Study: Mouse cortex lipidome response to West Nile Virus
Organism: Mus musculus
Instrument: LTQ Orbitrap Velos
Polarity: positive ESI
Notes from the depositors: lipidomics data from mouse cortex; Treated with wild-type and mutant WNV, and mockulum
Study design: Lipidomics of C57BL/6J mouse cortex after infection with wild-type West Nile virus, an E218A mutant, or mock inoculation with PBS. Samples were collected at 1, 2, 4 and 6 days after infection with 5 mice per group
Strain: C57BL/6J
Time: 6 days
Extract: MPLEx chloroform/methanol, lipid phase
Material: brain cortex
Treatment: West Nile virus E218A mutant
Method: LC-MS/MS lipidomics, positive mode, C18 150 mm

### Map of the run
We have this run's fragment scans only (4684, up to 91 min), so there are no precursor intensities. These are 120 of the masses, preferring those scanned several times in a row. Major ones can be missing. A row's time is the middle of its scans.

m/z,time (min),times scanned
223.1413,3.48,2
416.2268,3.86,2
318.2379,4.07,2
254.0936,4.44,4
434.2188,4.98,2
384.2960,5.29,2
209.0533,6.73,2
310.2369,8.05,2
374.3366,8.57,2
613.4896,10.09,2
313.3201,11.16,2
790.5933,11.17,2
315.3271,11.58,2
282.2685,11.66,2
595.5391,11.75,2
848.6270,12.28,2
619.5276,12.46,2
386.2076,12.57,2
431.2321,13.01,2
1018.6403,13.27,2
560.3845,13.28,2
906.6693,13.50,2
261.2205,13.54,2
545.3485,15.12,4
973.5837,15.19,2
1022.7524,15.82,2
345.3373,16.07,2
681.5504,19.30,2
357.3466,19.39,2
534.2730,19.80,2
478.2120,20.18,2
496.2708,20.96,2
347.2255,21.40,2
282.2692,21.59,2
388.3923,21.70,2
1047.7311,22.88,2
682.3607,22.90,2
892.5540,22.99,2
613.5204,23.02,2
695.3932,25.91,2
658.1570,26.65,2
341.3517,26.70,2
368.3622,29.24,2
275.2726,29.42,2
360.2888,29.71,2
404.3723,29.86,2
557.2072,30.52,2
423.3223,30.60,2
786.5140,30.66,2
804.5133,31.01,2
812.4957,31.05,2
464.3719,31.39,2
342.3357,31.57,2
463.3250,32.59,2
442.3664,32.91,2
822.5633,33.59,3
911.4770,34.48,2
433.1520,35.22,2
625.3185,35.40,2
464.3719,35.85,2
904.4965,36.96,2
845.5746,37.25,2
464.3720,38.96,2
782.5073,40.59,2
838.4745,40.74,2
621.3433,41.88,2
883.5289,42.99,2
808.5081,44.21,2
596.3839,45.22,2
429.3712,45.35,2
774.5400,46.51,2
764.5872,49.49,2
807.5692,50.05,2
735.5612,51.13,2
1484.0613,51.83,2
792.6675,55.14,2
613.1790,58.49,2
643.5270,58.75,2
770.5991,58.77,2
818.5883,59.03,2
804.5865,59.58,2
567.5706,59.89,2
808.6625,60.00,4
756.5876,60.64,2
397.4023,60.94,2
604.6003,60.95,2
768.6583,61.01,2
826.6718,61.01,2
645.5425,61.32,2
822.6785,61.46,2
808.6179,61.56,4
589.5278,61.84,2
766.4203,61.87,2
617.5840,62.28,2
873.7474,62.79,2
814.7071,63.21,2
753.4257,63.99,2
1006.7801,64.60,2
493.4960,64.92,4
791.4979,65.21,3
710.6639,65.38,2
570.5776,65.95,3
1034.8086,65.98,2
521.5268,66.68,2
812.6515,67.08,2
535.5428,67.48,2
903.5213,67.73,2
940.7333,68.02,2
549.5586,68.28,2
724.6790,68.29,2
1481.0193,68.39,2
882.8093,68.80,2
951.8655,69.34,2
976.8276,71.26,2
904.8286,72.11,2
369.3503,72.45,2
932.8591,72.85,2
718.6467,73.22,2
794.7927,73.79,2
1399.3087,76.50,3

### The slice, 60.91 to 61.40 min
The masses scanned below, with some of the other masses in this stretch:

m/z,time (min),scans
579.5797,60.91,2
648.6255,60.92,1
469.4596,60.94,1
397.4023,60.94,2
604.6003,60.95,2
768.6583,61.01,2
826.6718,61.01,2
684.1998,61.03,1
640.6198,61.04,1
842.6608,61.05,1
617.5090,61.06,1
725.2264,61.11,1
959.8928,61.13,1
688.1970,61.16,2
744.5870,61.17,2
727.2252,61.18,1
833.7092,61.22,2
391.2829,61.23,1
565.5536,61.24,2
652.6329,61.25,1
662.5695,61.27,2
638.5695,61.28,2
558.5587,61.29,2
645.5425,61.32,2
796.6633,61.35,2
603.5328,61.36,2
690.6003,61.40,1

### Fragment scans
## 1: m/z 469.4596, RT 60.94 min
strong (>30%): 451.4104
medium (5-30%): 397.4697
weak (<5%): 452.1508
Best ion formula, uncertain: C30H61O3+. This scan alone may not settle the call. Some main peaks are unassigned, so the spectrum may be mixed.

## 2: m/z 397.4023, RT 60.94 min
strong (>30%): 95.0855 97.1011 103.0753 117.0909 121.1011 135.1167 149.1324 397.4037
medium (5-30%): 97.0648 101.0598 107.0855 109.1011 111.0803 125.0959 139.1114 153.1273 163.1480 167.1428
Best ion formula, uncertain: C26H53O2+. (p = 0.85).
Peak formulas, by exact mass: m/z 397.4037 C26H53O2+ precursor | m/z 167.1428 C11H19O+ | m/z 163.1480 C12H19+ | m/z 153.1273 C10H17O+ | m/z 149.1324 C11H17+ | m/z 139.1114 C9H15O+ | m/z 135.1167 C10H15+ | m/z 125.0959 C8H13O+ | m/z 121.1011 C9H13+ | m/z 117.0909 C6H13O2+ | m/z 111.0803 C7H11O+ | m/z 109.1011 C8H13+ | m/z 107.0855 C8H11+ | m/z 103.0753 C5H11O2+ | m/z 101.0598 C5H9O2+ | m/z 97.1011 C7H13+ | m/z 97.0648 C6H9O+ | m/z 95.0855 C7H11+

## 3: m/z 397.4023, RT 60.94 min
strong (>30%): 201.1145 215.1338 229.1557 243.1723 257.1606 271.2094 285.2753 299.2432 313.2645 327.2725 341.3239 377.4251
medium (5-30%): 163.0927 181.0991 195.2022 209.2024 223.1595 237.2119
Best ion formula, uncertain: C26H53O2+. Some main peaks are unassigned, so the spectrum may be mixed.

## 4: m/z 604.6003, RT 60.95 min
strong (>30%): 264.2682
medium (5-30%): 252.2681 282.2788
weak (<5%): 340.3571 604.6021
Cer 18:1;O2/22:0, C40H79NO3, [M+H-H2O]+; ceramide by its class-specific fragments.
Peak formulas, by exact mass: m/z 604.6021 C40H78NO2+ precursor | m/z 282.2788 C18H36NO+ | m/z 264.2682 C18H34N+ | m/z 252.2681 C17H34N+

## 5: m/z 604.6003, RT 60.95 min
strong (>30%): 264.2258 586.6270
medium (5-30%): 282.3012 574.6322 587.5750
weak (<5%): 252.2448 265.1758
Ion formula C40H78NO2+; adduct and structure open. This scan alone may not settle the call. Some main peaks are unassigned, so the spectrum may be mixed.

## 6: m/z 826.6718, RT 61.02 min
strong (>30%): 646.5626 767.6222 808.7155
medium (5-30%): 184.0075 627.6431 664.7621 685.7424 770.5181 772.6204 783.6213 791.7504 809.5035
Best ion formula, uncertain: C48H92NO9+. This scan alone may not settle the call.

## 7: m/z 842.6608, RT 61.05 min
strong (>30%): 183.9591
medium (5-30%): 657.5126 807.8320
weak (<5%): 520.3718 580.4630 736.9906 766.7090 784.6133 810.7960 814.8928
Ion formula C48H93NO8P+; adduct and structure open. This scan alone may not settle the call. Some main peaks are unassigned, so the spectrum may be mixed.

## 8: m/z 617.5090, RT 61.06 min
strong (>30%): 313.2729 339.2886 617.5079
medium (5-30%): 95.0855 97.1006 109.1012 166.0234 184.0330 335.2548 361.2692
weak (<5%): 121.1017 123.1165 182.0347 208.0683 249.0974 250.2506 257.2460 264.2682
Best ion formula, uncertain: C37H70NaO5+.
Peak formulas, by exact mass: m/z 617.5079 C37H70NaO5+ precursor | m/z 339.2886 C21H39O3+ | m/z 335.2548 C19H36NaO3+ | m/z 313.2729 C19H37O3+ | m/z 123.1165 C9H15+ | m/z 121.1017 C9H13+ | m/z 109.1012 C8H13+ | m/z 97.1006 C7H13+ | m/z 95.0855 C7H11+

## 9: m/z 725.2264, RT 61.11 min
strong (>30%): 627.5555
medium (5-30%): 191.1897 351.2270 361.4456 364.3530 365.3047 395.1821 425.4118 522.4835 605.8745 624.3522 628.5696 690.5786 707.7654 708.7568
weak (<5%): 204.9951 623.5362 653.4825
Best ion formula, uncertain: C33H41O18+. This scan alone may not settle the call. Some main peaks are unassigned, so the spectrum may be mixed.

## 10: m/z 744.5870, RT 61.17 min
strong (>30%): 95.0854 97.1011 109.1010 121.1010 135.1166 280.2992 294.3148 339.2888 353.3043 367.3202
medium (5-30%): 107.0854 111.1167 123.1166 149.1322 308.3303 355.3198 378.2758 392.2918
Likely formula C42H82NO7P ([M+H]+, ion C42H83NO7P+). (p = 0.96). Likely class: Glycerophospholipids.
Peak formulas, by exact mass: m/z 392.2918 C20H43NO4P+ | m/z 378.2758 C19H41NO4P+ | m/z 367.3202 C23H43O3+ | m/z 355.3198 C22H43O3+ | m/z 353.3043 C22H41O3+ | m/z 339.2888 C21H39O3+ | m/z 308.3303 C21H42N+ | m/z 294.3148 C20H40N+ | m/z 280.2992 C19H38N+ | m/z 149.1322 C11H17+ | m/z 135.1166 C10H15+ | m/z 123.1166 C9H15+ | m/z 121.1010 C9H13+ | m/z 111.1167 C8H15+ | m/z 109.1010 C8H13+ | m/z 107.0854 C8H11+ | m/z 97.1011 C7H13+ | m/z 95.0854 C7H11+

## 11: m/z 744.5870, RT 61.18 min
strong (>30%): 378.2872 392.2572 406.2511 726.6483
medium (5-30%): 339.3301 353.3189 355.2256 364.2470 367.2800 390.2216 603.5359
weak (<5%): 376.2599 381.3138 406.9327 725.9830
Best ion formula, uncertain: C42H83NO7P+. This scan alone may not settle the call.

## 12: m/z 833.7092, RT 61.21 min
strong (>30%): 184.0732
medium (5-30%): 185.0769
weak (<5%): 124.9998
Likely formula C47H97N2O7P ([M+H]+, ion C47H98N2O7P+). (p = 0.89).
Peak formulas, by exact mass: m/z 184.0732 C5H15NO4P+

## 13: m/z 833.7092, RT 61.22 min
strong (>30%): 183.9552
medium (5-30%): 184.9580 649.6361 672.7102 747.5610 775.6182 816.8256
Best ion formula, uncertain: C47H98N2O7P+. This scan alone may not settle the call.

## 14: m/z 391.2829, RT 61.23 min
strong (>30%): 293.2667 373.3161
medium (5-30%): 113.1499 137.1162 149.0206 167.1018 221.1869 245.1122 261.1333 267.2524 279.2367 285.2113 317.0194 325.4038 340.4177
Best ion formula, uncertain: C24H39O4+. This scan alone may not settle the call.

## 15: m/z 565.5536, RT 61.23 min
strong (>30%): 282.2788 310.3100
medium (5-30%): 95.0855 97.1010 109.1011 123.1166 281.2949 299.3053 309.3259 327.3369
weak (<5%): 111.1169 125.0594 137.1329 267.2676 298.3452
Small ions: 123.1166 C9H15+, 109.1011 C8H13+, 97.1010 C7H13+, 95.0855 C7H11+.

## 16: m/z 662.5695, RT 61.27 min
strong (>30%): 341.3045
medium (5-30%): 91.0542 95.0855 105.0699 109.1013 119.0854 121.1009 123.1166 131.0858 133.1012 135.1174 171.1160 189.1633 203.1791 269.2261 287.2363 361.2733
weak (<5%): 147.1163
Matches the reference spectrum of DG 18:0_20:4: C41H72O5, ion [M+NH4]+. Chain lengths come from the fragments; sn-positions and double-bond positions are open. Compound class: diacylglycerol.
Peak formulas, by exact mass: m/z 361.2733 C23H37O3+ | m/z 341.3045 C21H41O3+ | m/z 287.2363 C20H31O+ | m/z 269.2261 C20H29+ | m/z 203.1791 C15H23+ | m/z 189.1633 C14H21+ | m/z 171.1160 C13H15+ | m/z 147.1163 C11H15+ | m/z 135.1174 C10H15+ | m/z 133.1012 C10H13+ | m/z 131.0858 C10H11+ | m/z 123.1166 C9H15+ | m/z 121.1009 C9H13+ | m/z 119.0854 C9H11+ | m/z 109.1013 C8H13+ | m/z 105.0699 C8H9+ | m/z 95.0855 C7H11+ | m/z 91.0542 C7H7+

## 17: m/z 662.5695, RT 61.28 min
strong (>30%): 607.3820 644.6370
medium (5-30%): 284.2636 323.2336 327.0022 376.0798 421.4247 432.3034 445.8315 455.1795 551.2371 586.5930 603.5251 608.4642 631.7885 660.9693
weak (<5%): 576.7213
Best ion formula, uncertain: C41H76NO5+. This scan alone may not settle the call.

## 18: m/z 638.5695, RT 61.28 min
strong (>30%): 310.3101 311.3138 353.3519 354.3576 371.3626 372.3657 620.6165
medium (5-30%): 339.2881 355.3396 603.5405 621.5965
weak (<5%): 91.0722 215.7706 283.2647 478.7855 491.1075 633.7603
Best ion formula, uncertain: C39H76NO5+.

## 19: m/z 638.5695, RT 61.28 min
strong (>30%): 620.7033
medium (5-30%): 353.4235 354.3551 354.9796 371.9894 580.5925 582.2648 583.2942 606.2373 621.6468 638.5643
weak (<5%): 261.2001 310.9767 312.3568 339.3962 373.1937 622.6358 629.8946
Best ion formula, uncertain: C39H76NO5+. This scan alone may not settle the call. Some main peaks are unassigned, so the spectrum may be mixed.

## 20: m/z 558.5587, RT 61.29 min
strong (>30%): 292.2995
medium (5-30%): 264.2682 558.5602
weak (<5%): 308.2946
Likely formula C38H75NO3 ([M+H-2H2O]+, ion C38H72NO+). (p = 0.79).
Peak formulas, by exact mass: m/z 558.5602 C38H72NO+ precursor | m/z 292.2995 C20H38N+ | m/z 264.2682 C18H34N+

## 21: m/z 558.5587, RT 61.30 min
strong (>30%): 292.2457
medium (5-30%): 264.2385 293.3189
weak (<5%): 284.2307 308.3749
Ion formula C38H72NO+; adduct and structure open. This scan alone may not settle the call. Some main peaks are unassigned, so the spectrum may be mixed.

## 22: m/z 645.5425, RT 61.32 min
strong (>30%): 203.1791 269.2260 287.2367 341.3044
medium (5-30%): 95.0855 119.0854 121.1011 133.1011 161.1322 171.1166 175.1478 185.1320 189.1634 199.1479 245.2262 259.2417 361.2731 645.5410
Elutes with scan 16, and together they fit one molecule, C41H72O5, as [M+NH4]+ there and [M+H]+ here. The ion is then C41H73O5+.
Peak formulas, by exact mass: m/z 645.5410 C41H73O5+ precursor | m/z 361.2731 C23H37O3+ | m/z 341.3044 C21H41O3+ | m/z 287.2367 C20H31O+ | m/z 269.2260 C20H29+ | m/z 259.2417 C19H31+ | m/z 245.2262 C18H29+ | m/z 203.1791 C15H23+ | m/z 199.1479 C15H19+ | m/z 189.1634 C14H21+ | m/z 185.1320 C14H17+ | m/z 175.1478 C13H19+ | m/z 171.1166 C13H15+ | m/z 161.1322 C12H17+ | m/z 133.1011 C10H13+ | m/z 121.1011 C9H13+ | m/z 119.0854 C9H11+ | m/z 95.0855 C7H11+

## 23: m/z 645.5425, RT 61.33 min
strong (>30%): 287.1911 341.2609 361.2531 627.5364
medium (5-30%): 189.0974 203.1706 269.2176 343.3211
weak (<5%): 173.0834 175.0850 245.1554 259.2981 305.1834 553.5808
Comes out with scan 16, and together they fit one molecule, C41H72O5, as [M+NH4]+ there and [M+H]+ here. So this ion is probably C41H73O5+.

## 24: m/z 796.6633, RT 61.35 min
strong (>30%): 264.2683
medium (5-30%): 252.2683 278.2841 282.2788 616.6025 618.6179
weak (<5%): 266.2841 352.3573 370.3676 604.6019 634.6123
Fragments are those of a hexosylceramide. Mass fits HexCer 18:1;O2/23:1, C47H89NO8, as [M+H]+.
Peak formulas, by exact mass: m/z 618.6179 C41H80NO2+ | m/z 616.6025 C41H78NO2+ | m/z 282.2788 C18H36NO+ | m/z 278.2841 C19H36N+ | m/z 264.2683 C18H34N+ | m/z 252.2683 C17H34N+

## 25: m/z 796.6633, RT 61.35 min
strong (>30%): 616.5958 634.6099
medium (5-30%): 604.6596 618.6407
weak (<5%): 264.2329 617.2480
Probably HexCer 41:2;O2, C47H89NO8, as [M+H]+. (p = 0.82).
Peak formulas, by exact mass: m/z 634.6099 C41H80NO3+ | m/z 616.5958 C45H76+•

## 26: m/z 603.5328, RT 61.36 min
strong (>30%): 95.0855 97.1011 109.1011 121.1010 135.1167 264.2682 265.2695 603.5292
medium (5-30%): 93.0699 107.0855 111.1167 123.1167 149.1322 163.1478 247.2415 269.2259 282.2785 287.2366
Small ions: 163.1478 C12H19+, 149.1322 C11H17+, 135.1167 C10H15+, 123.1167 C9H15+, 121.1010 C9H13+, 111.1167 C8H15+, 109.1011 C8H13+, 107.0855 C8H11+, 97.1011 C7H13+, 95.0855 C7H11+, 93.0699 C7H9+.

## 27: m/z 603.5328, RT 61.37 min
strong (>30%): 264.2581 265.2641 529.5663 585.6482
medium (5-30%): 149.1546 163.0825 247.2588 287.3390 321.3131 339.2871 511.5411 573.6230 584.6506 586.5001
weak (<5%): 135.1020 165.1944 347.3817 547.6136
Best ion formula, uncertain: C39H71O4+.

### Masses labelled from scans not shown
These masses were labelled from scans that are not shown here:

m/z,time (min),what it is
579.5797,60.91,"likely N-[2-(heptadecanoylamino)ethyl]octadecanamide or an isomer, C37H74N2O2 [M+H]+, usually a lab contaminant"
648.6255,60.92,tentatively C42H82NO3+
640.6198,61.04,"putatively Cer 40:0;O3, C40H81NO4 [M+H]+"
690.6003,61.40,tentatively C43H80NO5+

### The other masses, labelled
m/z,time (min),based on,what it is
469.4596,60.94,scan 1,tentatively C30H61O3+ (the spectrum may be mixed)
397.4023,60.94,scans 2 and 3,tentatively C26H53O2+
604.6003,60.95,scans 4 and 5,"Cer 18:1;O2/22:0, C40H79NO3 [M+H-H2O]+"
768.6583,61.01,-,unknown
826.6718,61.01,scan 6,tentatively C48H92NO9+
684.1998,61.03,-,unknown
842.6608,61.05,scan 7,probably C48H93NO8P+ (the spectrum may be mixed)
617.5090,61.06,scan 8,tentatively C37H70NaO5+
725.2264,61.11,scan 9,tentatively C33H41O18+ (the spectrum may be mixed)
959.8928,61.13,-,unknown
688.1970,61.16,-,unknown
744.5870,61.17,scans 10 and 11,probably C42H82NO7P [M+H]+
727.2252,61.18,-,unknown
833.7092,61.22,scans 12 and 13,probably C47H97N2O7P [M+H]+
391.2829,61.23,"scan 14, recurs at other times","tentatively C24H39O4+ (perhaps background, or a peak's tail)"
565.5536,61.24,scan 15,unknown
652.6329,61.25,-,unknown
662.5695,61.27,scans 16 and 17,"putatively DG 18:0_20:4, C41H72O5 [M+NH4]+"
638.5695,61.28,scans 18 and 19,tentatively C39H76NO5+
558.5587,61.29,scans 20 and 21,probably C38H75NO3 [M+H-2H2O]+
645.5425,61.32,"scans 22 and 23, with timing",probably [M+H]+ of the molecule that gives 662.5695 (putatively DG 18:0_20:4)
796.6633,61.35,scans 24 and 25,"HexCer 18:1;O2/23:1, C47H89NO8 [M+H]+"
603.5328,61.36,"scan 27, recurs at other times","tentatively C39H71O4+ (perhaps background, or a peak's tail)"

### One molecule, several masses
- At 61.27 min, 2 masses probably come from one molecule, putatively DG 18:0_20:4 (C41H72O5): 662.5695 [M+NH4]+ and 645.5425 [M+H]+.